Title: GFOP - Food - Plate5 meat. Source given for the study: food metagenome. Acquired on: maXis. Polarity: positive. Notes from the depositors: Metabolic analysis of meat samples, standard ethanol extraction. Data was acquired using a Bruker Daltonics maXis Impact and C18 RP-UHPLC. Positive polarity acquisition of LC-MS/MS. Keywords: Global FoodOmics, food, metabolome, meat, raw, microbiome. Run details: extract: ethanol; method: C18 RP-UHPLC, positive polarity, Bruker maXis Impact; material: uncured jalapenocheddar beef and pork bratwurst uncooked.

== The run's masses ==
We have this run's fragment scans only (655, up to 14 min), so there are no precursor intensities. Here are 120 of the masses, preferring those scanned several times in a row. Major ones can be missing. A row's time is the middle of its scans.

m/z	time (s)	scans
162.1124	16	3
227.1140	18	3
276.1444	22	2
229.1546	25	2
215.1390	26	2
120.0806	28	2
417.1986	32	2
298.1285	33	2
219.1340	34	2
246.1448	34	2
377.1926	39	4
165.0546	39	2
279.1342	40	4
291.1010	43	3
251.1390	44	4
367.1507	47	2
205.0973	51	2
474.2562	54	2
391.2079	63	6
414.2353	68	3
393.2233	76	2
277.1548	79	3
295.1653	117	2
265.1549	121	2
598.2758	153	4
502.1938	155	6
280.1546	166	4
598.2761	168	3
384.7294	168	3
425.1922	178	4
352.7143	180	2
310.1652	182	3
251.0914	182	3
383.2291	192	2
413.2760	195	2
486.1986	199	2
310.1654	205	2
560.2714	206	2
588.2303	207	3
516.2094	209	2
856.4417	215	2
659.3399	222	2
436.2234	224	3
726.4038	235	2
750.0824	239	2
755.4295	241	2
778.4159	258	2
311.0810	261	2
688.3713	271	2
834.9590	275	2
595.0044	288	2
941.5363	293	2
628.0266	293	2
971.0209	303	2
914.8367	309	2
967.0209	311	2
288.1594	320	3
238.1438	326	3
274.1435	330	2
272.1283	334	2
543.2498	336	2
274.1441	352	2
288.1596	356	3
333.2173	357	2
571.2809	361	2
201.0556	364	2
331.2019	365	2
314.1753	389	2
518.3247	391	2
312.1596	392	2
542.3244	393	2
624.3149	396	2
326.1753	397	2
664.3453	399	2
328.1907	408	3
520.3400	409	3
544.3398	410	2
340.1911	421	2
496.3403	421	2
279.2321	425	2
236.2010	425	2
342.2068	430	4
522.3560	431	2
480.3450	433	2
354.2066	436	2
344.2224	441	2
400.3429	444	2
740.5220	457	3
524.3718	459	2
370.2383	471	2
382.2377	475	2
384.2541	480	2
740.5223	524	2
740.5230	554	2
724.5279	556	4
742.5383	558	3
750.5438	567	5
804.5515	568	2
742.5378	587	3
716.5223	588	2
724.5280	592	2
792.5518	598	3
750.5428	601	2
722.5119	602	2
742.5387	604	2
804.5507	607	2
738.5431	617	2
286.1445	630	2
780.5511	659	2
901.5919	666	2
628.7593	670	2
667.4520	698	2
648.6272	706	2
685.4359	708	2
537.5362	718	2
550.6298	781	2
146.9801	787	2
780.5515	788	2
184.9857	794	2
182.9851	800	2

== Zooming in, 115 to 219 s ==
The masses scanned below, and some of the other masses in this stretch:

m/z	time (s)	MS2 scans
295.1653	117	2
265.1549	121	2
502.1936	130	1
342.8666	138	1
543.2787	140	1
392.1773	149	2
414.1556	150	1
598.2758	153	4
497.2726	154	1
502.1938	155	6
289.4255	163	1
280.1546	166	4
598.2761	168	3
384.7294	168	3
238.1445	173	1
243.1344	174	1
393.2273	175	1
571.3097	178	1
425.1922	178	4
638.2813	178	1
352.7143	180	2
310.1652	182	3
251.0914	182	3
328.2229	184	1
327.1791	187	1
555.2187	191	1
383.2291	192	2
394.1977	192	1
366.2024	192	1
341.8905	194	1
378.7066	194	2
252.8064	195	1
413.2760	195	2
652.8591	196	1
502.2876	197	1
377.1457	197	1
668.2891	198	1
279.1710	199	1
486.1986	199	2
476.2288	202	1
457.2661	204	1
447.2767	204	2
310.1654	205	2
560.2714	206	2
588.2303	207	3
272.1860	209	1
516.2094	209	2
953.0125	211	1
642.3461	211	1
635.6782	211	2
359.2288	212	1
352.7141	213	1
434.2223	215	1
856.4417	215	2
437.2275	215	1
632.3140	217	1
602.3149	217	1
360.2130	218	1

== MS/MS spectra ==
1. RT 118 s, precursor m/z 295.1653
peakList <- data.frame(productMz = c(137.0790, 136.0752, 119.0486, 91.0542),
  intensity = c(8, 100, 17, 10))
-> H-Tyr-Leu-OH, CC(C)CC(NC(=O)C(N)Cc1ccc(O)cc1)C(=O)O or a close isomer (C15H22N2O4, [M+H]+). Confidence 0.95. Class: Carboxylic acids and derivatives.
Possible structures for C15H22N2O4 [M+H]+ (probability):
H-Tyr-Leu-OH, CC(C)CC(NC(=O)C(N)Cc1ccc(O)cc1)C(=O)O, p=0.41
H-Tyr-Ile-OH, CCC(C)C(NC(=O)C(N)Cc1ccc(O)cc1)C(=O)O, p=0.09
something else, p=0.50
Peak assignments:
136.0752 C8H10NO+
119.0486 C8H7O+
91.0542 C7H7+

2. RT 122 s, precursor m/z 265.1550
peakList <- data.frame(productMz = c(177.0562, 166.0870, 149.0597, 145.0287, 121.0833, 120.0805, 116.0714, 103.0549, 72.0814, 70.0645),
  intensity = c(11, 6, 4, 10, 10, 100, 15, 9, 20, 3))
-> Ion C14H21N2O3+, likely [M+H]+ of C14H20N2O3; structure open. Confidence 0.97. Class: Carboxylic acids and derivatives.
Possible structures for C14H20N2O3 [M+H]+ (probability):
Valylphenylalanine, CC(C)C(N)C(=O)NC(Cc1ccccc1)C(=O)O, p=0.10
something else, p=0.90
Peak assignments:
166.0870 C9H12NO2+ (loss of C5H9NO)
149.0597 C9H9O2+
145.0287 C9H5O2+
120.0805 C8H10N+
116.0714 C5H10NO2+
103.0549 C8H7+
72.0814 C4H10N+

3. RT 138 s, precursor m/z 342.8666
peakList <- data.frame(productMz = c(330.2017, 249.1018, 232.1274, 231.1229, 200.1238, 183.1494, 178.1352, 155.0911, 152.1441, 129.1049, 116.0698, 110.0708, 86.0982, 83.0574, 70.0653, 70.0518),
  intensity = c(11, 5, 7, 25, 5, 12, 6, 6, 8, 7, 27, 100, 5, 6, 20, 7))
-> Low-mass fragments fit 110.0708 C5H8N3+, 70.0653 C4H8N+. Commonly read as 110.0708 (histidine immonium), 70.0653 (proline immonium), though other structures fit.

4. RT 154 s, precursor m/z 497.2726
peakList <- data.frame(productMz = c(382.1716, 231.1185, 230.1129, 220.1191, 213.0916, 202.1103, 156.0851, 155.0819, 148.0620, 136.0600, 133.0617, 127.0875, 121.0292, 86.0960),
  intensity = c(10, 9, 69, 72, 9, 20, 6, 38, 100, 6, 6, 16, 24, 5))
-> Best ion formula, uncertain: C22H37N6O7+. Confidence 0.71.
Possible structures for C22H36N6O7 [M+H]+ (probability):
CCC(C)C(NC(=O)C1CCCN1C(=O)CN)C(=O)N1CCCC1C(=O)NC(CC(N)=O)C(=O)O, p=0.43
something else, p=0.57
Peak assignments:
382.1716 C16H24N5O6+
230.1129 C9H16N3O4+
220.1191 C10H14N5O+
213.0916 C14H13O2+
202.1103 C12H14N2O+•
155.0819 C7H11N2O2+
148.0620 C6H6N5+
136.0600 C4H10NO4+
121.0292 C7H5O2+
86.0960 C5H12N+

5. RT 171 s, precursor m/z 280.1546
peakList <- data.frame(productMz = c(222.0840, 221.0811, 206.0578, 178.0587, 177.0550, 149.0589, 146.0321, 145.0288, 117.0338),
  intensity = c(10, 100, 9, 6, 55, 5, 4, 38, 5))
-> [M]+ of C15H22NO4, probably Feruloylcholine, COc1cc(C=CC(=O)OCC[N+](C)(C)C)ccc1O. Confidence 0.77. Class: Cinnamic acids and derivatives.
Possible structures for C15H22NO4 [M]+ (probability):
Feruloylcholine, COc1cc(C=CC(=O)OCC[N+](C)(C)C)ccc1O, p=0.77
COc1ccc(C=CC(=O)OCC[N+](C)(C)C)cc1O, p=0.05
something else, p=0.18
Peak assignments:
221.0811 C12H13O4+ (piece *CCOC(=O)C=Cc1ccc(O)c(OC)c1)
177.0550 C10H9O3+ feruloyl acylium
149.0589 C9H9O2+ (piece *C=Cc1ccc(O)c(OC)c1)
145.0288 C9H5O2+
117.0338 C8H5O+

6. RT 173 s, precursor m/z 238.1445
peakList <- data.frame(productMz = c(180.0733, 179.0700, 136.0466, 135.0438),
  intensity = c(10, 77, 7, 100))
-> Ion C13H20NO3+, likely [M]+ of C13H20NO3; structure open. Confidence 0.73.
Possible structures for C13H20NO3 [M]+ (probability):
2-(4-methoxybenzoyl)oxyethyl-trimethylazanium, COc1ccc(C(=O)OCC[N+](C)(C)C)cc1, p=0.35
2-(2-methoxybenzoyl)oxyethyl-trimethylazanium, COc1ccccc1C(=O)OCC[N+](C)(C)C, p=0.27
something else, p=0.38
Peak assignments:
179.0700 C10H11O3+ (loss of C3H9N)
135.0438 C8H7O2+

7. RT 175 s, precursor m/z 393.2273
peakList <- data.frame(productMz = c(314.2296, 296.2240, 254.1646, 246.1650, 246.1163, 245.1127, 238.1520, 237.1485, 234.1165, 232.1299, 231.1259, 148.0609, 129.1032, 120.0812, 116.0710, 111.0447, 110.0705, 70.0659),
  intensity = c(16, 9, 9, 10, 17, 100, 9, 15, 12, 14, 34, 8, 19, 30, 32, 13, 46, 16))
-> Low-mass fragments fit 120.0812 C8H10N+, 116.0710 C5H10NO2+. Commonly read as 120.0812 (phenylalanine immonium), though other structures fit.

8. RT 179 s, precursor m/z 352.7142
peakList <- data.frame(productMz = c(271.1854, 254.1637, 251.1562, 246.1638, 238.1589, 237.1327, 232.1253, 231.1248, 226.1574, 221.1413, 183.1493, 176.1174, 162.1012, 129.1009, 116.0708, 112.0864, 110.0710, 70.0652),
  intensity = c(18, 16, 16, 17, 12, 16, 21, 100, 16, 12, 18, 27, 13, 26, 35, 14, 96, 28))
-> Low-mass fragments fit 116.0708 C5H10NO2+, 112.0864 C5H10N3+, 110.0710 C5H8N3+, 70.0652 C4H8N+. Commonly read as 110.0710 (histidine immonium), 70.0652 (proline immonium), though other structures fit.

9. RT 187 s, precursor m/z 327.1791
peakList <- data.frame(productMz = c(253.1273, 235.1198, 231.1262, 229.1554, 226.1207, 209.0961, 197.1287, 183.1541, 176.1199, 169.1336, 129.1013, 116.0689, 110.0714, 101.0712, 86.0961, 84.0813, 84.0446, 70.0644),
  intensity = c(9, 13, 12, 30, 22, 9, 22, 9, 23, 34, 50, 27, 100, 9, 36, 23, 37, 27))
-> Low-mass fragments fit 169.1336 C9H17N2O+, 110.0714 C5H8N3+, 101.0712 C4H9N2O+, 86.0961 C5H12N+, 84.0813 C5H10N+, 84.0446 C4H6NO+. Commonly read as 110.0714 (histidine immonium), 86.0961 (leucine or isoleucine immonium), 84.0813 (lysine or pipecolate immonium), though other structures fit.

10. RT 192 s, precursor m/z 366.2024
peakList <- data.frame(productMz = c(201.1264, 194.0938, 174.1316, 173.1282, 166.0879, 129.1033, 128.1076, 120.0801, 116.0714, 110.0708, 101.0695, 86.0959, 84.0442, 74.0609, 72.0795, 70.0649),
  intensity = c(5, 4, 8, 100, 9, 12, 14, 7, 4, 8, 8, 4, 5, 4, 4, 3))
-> Tentatively Thr-Val-Phe, CC(C)C(NC(=O)C(N)C(C)O)C(=O)NC(Cc1ccccc1)C(=O)O or a related isomer (C18H27N3O5, [M+H]+). Confidence 0.52. Class: Polypeptides.
Peak assignments:
201.1264 C14H17O+
173.1282 C8H17N2O2+
128.1076 C7H14NO+
120.0801 C8H10N+
110.0708 C5H8N3+
86.0959 C5H12N+
84.0442 C4H6NO+
74.0609 C3H8NO+

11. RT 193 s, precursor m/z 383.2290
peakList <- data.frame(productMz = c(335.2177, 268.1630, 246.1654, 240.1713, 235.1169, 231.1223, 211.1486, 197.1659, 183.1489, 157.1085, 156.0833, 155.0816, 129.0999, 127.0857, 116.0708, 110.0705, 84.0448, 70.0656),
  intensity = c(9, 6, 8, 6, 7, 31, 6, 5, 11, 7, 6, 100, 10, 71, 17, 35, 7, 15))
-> Ion C18H31N4O5+, likely [M+H]+ of C18H30N4O5; structure open. Confidence 0.93. Class: Polypeptides.
Possible structures for C18H30N4O5 [M+H]+ (probability):
CCC(C)C(NC(=O)C1CCCN1C(=O)CN)C(=O)N1CCCC1C(=O)O, p=0.18
CC(C)CC(NC(=O)C1CCCN1C(=O)CN)C(=O)N1CCCC1C(=O)O (in silico), p=0.08
something else, p=0.74
Peak assignments:
240.1713 C12H22N3O2+
231.1223 C11H19O5+
211.1486 C16H19+
183.1489 C10H19N2O+
157.1085 C6H13N4O+
155.0816 C7H11N2O2+
127.0857 C6H11N2O+
116.0708 C5H10NO2+
110.0705 C5H8N3+
84.0448 C4H6NO+
70.0656 C4H8N+

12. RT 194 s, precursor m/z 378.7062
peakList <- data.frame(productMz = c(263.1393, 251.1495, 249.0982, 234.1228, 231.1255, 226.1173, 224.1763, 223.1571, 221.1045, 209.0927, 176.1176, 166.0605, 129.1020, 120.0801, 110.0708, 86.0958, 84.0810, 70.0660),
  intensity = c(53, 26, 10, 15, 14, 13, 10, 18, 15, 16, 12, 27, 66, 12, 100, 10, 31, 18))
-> Low-mass fragments fit 166.0605 C7H8N3O2+, 129.1020 C6H13N2O+, 110.0708 C5H8N3+, 86.0958 C5H12N+, 84.0810 C5H10N+. Commonly read as 110.0708 (histidine immonium), 84.0810 (lysine or pipecolate immonium), though other structures fit.

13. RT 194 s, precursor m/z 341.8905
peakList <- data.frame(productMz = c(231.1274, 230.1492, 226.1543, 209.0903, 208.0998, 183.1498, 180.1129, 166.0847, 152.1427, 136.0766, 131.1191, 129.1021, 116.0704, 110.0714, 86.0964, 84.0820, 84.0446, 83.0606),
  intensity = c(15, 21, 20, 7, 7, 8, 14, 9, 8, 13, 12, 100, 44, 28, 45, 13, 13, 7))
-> Low-mass fragments fit 129.1021 C6H13N2O+, 116.0704 C5H10NO2+, 110.0714 C5H8N3+, 86.0964 C5H12N+, 84.0446 C4H6NO+, 83.0606 C4H7N2+. Commonly read as 110.0714 (histidine immonium), 86.0964 (leucine or isoleucine immonium), though other structures fit.

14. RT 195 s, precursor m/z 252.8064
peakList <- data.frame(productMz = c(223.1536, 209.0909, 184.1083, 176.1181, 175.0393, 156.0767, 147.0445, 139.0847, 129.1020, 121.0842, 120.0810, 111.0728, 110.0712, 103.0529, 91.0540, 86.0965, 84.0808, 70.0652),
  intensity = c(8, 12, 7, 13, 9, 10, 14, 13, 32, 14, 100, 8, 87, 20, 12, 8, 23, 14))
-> Unknown.

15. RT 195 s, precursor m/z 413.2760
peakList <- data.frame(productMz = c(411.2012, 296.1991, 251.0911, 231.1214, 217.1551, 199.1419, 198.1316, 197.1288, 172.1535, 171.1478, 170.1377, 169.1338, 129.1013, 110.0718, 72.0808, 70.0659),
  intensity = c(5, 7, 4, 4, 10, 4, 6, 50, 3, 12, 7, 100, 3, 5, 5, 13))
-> Ion C20H37N4O5+, likely [M+H]+ of C20H36N4O5; structure open. Confidence 0.97. Class: Polypeptides.
Possible structures for C20H36N4O5 [M+H]+ (probability):
CC(C)C(NC(=O)C(NC(=O)C(NC(=O)C1CCCN1)C(C)C)C(C)C)C(=O)O (in silico), p=0.19
something else, p=0.81
Peak assignments:
217.1551 C10H21N2O3+
197.1288 C10H17N2O2+
169.1338 C9H17N2O+
110.0718 C5H8N3+
72.0808 C4H10N+
70.0659 C4H8N+

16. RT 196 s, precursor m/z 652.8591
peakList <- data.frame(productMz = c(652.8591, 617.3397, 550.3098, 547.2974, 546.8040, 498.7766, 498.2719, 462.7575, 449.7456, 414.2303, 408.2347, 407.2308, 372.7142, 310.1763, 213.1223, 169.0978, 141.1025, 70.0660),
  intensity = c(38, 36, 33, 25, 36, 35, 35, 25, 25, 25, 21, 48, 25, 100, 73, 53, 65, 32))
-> Low-mass fragments fit 141.1025 C7H13N2O+.

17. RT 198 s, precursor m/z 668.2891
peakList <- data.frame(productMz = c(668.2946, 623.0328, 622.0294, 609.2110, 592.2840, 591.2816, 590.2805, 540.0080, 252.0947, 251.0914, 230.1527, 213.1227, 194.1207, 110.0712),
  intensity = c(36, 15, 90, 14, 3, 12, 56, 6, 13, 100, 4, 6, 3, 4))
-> Best ion formula, uncertain: C32H46NO14+.

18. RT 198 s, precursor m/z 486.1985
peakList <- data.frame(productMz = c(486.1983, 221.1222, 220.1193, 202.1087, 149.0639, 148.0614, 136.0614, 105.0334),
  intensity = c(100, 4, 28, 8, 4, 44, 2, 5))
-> Best ion formula, uncertain: C23H28N5O7+. Confidence 0.90.
Peak assignments:
486.1983 C23H28N5O7+ (precursor)
220.1193 C10H14N5O+
202.1087 C10H12N5+
148.0614 C6H6N5+
136.0614 C5H6N5+
105.0334 C7H5O+

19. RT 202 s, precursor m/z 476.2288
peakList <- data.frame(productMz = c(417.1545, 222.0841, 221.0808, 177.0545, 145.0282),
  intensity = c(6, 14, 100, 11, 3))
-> Best ion formula, uncertain: C25H34NO8+. Confidence 0.62.
Peak assignments:
417.1545 C22H25O8+ (loss of C3H9N)
221.0808 C12H13O4+
177.0545 C10H9O3+

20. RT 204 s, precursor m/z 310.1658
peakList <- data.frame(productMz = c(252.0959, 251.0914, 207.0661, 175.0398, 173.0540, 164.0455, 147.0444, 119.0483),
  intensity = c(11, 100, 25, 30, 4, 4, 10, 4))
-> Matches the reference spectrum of Sinapine. Formula C16H24NO5, ion [M]+, structure COc1cc(C=CC(=O)OCC[N+](C)(C)C)cc(OC)c1O. Belongs to Cinnamic acids and derivatives.
Peak assignments:
251.0914 C13H15O5+ (piece *CCOC(=O)C=Cc1cc(OC)c(O)c(OC)c1)
147.0444 C9H7O2+ coumaroyl acylium
119.0483 C8H7O+

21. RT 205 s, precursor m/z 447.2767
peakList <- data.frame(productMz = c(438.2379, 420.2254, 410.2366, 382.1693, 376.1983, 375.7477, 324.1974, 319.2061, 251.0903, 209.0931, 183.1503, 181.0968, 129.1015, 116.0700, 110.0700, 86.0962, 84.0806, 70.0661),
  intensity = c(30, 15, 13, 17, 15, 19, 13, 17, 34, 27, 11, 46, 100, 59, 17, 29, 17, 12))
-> Low-mass fragments fit 116.0700 C5H10NO2+, 86.0962 C5H12N+, 84.0806 C5H10N+. Commonly read as 86.0962 (leucine or isoleucine immonium), 84.0806 (lysine or pipecolate immonium), though other structures fit.

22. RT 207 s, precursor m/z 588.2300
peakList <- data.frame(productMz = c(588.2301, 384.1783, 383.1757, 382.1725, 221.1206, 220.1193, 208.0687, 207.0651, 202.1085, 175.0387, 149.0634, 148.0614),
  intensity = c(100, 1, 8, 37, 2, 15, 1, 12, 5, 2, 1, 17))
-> Best ion formula, uncertain: C27H34N5O10+. Confidence 0.54.
Possible structures for C27H33N5O10 [M+H]+ (probability):
COc1cc(C=CC(=O)OCC2OC(OCC(C)=CCNc3ncnc4nc[nH]c34)C(O)C(O)C2O)cc(OC)c1O (in silico), p=0.10
something else, p=0.90
Peak assignments:
588.2301 C27H34N5O10+ (precursor)
382.1725 C16H24N5O6+
220.1193 C10H14N5O+
207.0651 C11H11O4+
202.1085 C10H12N5+
175.0387 C10H7O3+
148.0614 C6H6N5+

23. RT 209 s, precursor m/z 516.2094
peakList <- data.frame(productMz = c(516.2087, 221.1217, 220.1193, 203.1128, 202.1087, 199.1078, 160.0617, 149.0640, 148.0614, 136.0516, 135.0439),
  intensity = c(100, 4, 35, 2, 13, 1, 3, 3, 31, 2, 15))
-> Low-mass fragments fit 160.0617 C7H6N5+, 148.0614 C6H6N5+.

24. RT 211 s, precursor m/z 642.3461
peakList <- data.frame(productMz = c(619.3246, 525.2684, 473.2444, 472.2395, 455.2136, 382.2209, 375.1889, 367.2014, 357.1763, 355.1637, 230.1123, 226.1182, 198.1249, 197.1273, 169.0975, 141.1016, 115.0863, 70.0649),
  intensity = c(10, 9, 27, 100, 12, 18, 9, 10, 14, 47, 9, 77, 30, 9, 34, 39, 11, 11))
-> Low-mass fragments fit 169.0975 C8H13N2O2+, 115.0863 C5H11N2O+, 70.0649 C4H8N+.

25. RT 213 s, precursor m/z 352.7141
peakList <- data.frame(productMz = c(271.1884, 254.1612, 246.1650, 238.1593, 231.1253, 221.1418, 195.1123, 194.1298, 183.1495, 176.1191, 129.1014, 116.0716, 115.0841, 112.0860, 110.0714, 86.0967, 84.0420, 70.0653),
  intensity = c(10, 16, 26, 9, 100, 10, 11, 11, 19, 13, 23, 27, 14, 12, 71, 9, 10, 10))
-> Low-mass fragments fit 110.0714 C5H8N3+, 86.0967 C5H12N+, 70.0653 C4H8N+. Commonly read as 110.0714 (histidine immonium), though other structures fit.

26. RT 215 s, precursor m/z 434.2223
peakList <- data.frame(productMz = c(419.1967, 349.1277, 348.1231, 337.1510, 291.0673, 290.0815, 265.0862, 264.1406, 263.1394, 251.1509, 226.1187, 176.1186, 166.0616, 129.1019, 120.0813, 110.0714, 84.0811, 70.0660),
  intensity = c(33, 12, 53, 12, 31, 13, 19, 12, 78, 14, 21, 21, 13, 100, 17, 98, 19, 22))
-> Low-mass fragments fit 129.1019 C6H13N2O+, 110.0714 C5H8N3+, 84.0811 C5H10N+. Commonly read as 110.0714 (histidine immonium), 84.0811 (lysine or pipecolate immonium), though other structures fit.

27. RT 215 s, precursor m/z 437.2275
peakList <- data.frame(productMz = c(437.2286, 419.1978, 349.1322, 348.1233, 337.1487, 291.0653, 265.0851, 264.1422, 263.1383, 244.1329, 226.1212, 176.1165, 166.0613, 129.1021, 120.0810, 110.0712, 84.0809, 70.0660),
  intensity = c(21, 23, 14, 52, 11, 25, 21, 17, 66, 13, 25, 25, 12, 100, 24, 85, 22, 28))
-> Ion C25H30N3O4+, likely [M+H]+ of C25H29N3O4; structure open. What was isolated is the M+1 isotope of that ion. Confidence 0.72.

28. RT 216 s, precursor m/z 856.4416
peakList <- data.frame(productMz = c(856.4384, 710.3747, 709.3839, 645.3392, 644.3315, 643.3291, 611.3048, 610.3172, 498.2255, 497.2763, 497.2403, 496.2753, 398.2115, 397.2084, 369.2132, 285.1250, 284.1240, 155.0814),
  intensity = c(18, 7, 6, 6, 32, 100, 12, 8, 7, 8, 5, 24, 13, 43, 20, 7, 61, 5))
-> Ion C37H62N9O14+, likely [M+H]+ of C37H61N9O14; structure open. Confidence 0.84. Class: Carboxylic acids and derivatives.
Possible structures for C37H61N9O14 [M+H]+ (probability):
CCC(C)C(NC(=O)C(CCC(=O)O)NC(=O)CNC(=O)C1CCCN1C(=O)C(NC(=O)C(N)CC(N)=O)C(C)C)C(=O)NC(C(=O)NC(CCC(=O)O)C(=O)O)C(C)C (in silico), p=0.07
CC(C)CC(NC(=O)C(CCC(=O)O)NC(=O)CNC(=O)C1CCCN1C(=O)C(NC(=O)C(N)CC(N)=O)C(C)C)C(=O)NC(C(=O)NC(CCC(=O)O)C(=O)O)C(C)C (in silico), p=0.04
something else, p=0.89
Peak assignments:
856.4384 C37H62N9O14+ (precursor)
709.3839 C31H57N4O14+
643.3291 C28H47N6O11+
284.1240 C12H18N3O5+
155.0814 C7H11N2O2+

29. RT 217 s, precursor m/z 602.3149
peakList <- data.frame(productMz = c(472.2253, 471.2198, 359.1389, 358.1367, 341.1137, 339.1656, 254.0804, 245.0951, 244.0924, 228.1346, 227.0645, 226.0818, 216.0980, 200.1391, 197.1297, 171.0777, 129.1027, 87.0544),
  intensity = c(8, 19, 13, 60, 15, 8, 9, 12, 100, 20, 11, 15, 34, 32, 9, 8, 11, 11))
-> Tentatively CC(C)CC(NC(=O)C(CC(C)C)NC(=O)C(CC(N)=O)NC(=O)C(CCC(=O)O)NC(=O)C(N)CC(N)=O)C(=O)O or a related isomer (C25H43N7O10, [M+H]+). Confidence 0.52.
Possible structures for C25H43N7O10 [M+H]+ (probability):
CC(C)CC(NC(=O)C(CC(C)C)NC(=O)C(CC(N)=O)NC(=O)C(CCC(=O)O)NC(=O)C(N)CC(N)=O)C(=O)O, p=0.17
CCC(C)C(NC(=O)C(CC(N)=O)NC(=O)C(CCC(=O)O)NC(=O)C(N)CC(N)=O)C(=O)NC(CC(C)C)C(=O)O (in silico), p=0.03
something else, p=0.80
Peak assignments:
471.2198 C19H31N6O8+
254.0804 C15H12NO3+
244.0924 C9H14N3O5+
228.1346 C10H18N3O3+
227.0645 C7H9N5O4+•
226.0818 C9H12N3O4+
216.0980 C8H14N3O4+
200.1391 C9H18N3O2+
129.1027 C6H13N2O+
87.0544 C3H7N2O+

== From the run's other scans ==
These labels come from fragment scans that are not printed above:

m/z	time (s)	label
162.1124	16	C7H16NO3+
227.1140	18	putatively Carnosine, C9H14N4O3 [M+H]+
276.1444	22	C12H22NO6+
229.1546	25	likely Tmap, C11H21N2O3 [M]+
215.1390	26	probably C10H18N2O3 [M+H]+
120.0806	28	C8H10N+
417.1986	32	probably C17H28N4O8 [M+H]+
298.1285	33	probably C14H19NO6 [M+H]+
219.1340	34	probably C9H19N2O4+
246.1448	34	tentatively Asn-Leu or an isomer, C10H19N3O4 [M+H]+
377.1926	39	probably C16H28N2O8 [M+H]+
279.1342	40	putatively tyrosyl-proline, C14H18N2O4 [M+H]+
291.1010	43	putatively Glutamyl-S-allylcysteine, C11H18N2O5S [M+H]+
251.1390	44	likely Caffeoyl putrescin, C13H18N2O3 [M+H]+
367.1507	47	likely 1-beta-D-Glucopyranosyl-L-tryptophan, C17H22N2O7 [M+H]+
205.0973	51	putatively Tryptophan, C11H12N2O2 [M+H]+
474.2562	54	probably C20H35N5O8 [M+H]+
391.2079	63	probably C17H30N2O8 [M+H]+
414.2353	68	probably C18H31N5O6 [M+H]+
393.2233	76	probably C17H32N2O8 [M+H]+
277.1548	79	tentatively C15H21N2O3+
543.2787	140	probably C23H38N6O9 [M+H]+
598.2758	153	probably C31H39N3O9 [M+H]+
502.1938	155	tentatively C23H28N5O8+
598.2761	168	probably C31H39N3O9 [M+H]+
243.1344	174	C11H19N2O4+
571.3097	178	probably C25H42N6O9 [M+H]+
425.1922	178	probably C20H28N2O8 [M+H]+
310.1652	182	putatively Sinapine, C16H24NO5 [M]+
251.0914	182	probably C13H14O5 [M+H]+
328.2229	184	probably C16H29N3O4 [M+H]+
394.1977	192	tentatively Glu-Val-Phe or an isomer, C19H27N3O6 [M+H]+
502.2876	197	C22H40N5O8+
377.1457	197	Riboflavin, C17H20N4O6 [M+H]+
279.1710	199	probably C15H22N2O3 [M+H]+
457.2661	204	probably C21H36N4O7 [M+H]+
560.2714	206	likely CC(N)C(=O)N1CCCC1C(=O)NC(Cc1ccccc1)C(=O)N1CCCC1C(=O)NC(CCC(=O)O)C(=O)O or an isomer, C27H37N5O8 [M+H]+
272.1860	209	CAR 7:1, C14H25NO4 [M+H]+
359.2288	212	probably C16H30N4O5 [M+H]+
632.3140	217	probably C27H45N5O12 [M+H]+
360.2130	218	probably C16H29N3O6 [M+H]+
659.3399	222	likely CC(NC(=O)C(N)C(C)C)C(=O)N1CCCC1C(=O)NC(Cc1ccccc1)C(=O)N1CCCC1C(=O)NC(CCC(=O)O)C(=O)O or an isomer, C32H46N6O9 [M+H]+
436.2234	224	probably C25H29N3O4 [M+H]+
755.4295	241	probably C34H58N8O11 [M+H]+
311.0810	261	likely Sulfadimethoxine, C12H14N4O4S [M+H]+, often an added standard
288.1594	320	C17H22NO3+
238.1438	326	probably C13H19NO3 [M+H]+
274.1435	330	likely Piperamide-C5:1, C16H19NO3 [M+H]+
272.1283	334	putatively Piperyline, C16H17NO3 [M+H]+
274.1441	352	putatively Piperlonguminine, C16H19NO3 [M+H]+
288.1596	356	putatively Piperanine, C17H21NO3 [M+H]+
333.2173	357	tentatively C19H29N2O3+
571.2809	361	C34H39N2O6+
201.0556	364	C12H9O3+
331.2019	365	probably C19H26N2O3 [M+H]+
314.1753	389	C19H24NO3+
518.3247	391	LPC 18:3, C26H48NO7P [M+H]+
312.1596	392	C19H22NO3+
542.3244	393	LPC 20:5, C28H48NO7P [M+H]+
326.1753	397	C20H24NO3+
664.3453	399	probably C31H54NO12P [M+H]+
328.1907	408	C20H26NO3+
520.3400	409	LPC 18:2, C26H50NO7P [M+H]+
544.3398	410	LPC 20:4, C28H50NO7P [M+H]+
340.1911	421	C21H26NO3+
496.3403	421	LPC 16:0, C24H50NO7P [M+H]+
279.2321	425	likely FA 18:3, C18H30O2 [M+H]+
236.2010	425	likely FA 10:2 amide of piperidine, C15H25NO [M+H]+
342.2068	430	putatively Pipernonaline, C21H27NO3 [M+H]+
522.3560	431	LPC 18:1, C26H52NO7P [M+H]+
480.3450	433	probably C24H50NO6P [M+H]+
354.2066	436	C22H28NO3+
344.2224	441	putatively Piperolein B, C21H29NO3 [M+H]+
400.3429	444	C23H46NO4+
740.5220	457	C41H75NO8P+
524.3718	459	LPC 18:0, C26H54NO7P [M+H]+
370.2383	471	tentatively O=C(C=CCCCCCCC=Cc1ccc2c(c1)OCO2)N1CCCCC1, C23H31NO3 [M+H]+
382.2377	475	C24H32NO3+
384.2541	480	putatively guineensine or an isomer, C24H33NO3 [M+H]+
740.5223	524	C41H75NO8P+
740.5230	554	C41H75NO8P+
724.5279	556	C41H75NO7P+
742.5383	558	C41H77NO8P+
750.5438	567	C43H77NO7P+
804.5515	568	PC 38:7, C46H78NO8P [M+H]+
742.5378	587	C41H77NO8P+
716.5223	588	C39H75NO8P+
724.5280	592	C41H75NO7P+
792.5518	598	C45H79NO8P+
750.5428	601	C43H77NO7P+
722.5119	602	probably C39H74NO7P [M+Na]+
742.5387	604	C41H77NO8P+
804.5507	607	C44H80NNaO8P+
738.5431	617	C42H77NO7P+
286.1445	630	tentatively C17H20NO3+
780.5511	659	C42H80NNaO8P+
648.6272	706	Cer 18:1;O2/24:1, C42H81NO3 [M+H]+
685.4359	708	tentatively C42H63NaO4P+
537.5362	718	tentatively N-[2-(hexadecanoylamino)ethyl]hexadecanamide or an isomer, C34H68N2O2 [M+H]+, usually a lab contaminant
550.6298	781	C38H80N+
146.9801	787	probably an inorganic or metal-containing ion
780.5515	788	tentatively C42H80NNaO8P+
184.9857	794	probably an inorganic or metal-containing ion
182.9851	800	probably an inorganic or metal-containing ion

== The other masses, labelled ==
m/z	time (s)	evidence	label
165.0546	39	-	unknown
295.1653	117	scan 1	H-Tyr-Leu-OH or an isomer, C15H22N2O4 [M+H]+
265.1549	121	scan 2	probably C14H20N2O3 [M+H]+
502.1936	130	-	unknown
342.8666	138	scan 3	unknown
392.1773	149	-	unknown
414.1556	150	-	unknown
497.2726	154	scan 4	tentatively C22H37N6O7+
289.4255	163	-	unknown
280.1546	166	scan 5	likely Feruloylcholine, C15H22NO4 [M]+
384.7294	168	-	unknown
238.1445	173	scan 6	probably C13H20NO3 [M]+
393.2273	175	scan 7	unknown
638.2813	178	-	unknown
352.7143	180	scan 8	unknown
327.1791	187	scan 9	unknown
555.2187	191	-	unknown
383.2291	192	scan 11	probably C18H30N4O5 [M+H]+
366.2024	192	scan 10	tentatively Thr-Val-Phe or an isomer, C18H27N3O5 [M+H]+
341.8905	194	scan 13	unknown
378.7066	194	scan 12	unknown
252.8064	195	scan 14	unknown
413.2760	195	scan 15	probably C20H36N4O5 [M+H]+
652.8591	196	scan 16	unknown
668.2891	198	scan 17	tentatively C32H46NO14+
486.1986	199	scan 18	tentatively C23H28N5O7+
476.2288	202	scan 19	tentatively C25H34NO8+
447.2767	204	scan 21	unknown
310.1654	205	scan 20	putatively Sinapine, C16H24NO5 [M]+
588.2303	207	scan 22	tentatively C27H34N5O10+
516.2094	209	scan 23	unknown
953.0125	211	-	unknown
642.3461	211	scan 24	unknown
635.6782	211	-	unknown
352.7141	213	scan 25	unknown
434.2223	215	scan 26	unknown
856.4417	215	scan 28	probably C37H61N9O14 [M+H]+
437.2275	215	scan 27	perhaps an isotope peak of C25H30N3O4+
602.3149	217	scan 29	tentatively CC(C)CC(NC(=O)C(CC(C)C)NC(=O)C(CC(N)=O)NC(=O)C(CCC(=O)O)NC(=O)C(N)CC(N)=O)C(=O)O or an isomer, C25H43N7O10 [M+H]+
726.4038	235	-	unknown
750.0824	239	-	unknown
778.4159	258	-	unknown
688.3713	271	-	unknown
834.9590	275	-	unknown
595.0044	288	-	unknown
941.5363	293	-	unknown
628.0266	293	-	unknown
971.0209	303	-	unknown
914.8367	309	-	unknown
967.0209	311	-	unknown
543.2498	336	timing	probably [2M+H]+ of the molecule that gives 272.1283 (putatively Piperyline)
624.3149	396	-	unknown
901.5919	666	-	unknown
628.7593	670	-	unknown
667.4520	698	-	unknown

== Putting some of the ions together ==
- At 334 s, 2 masses probably come from one molecule, putatively Piperyline (C16H17NO3): 272.1283 [M+H]+ and 543.2498 [2M+H]+.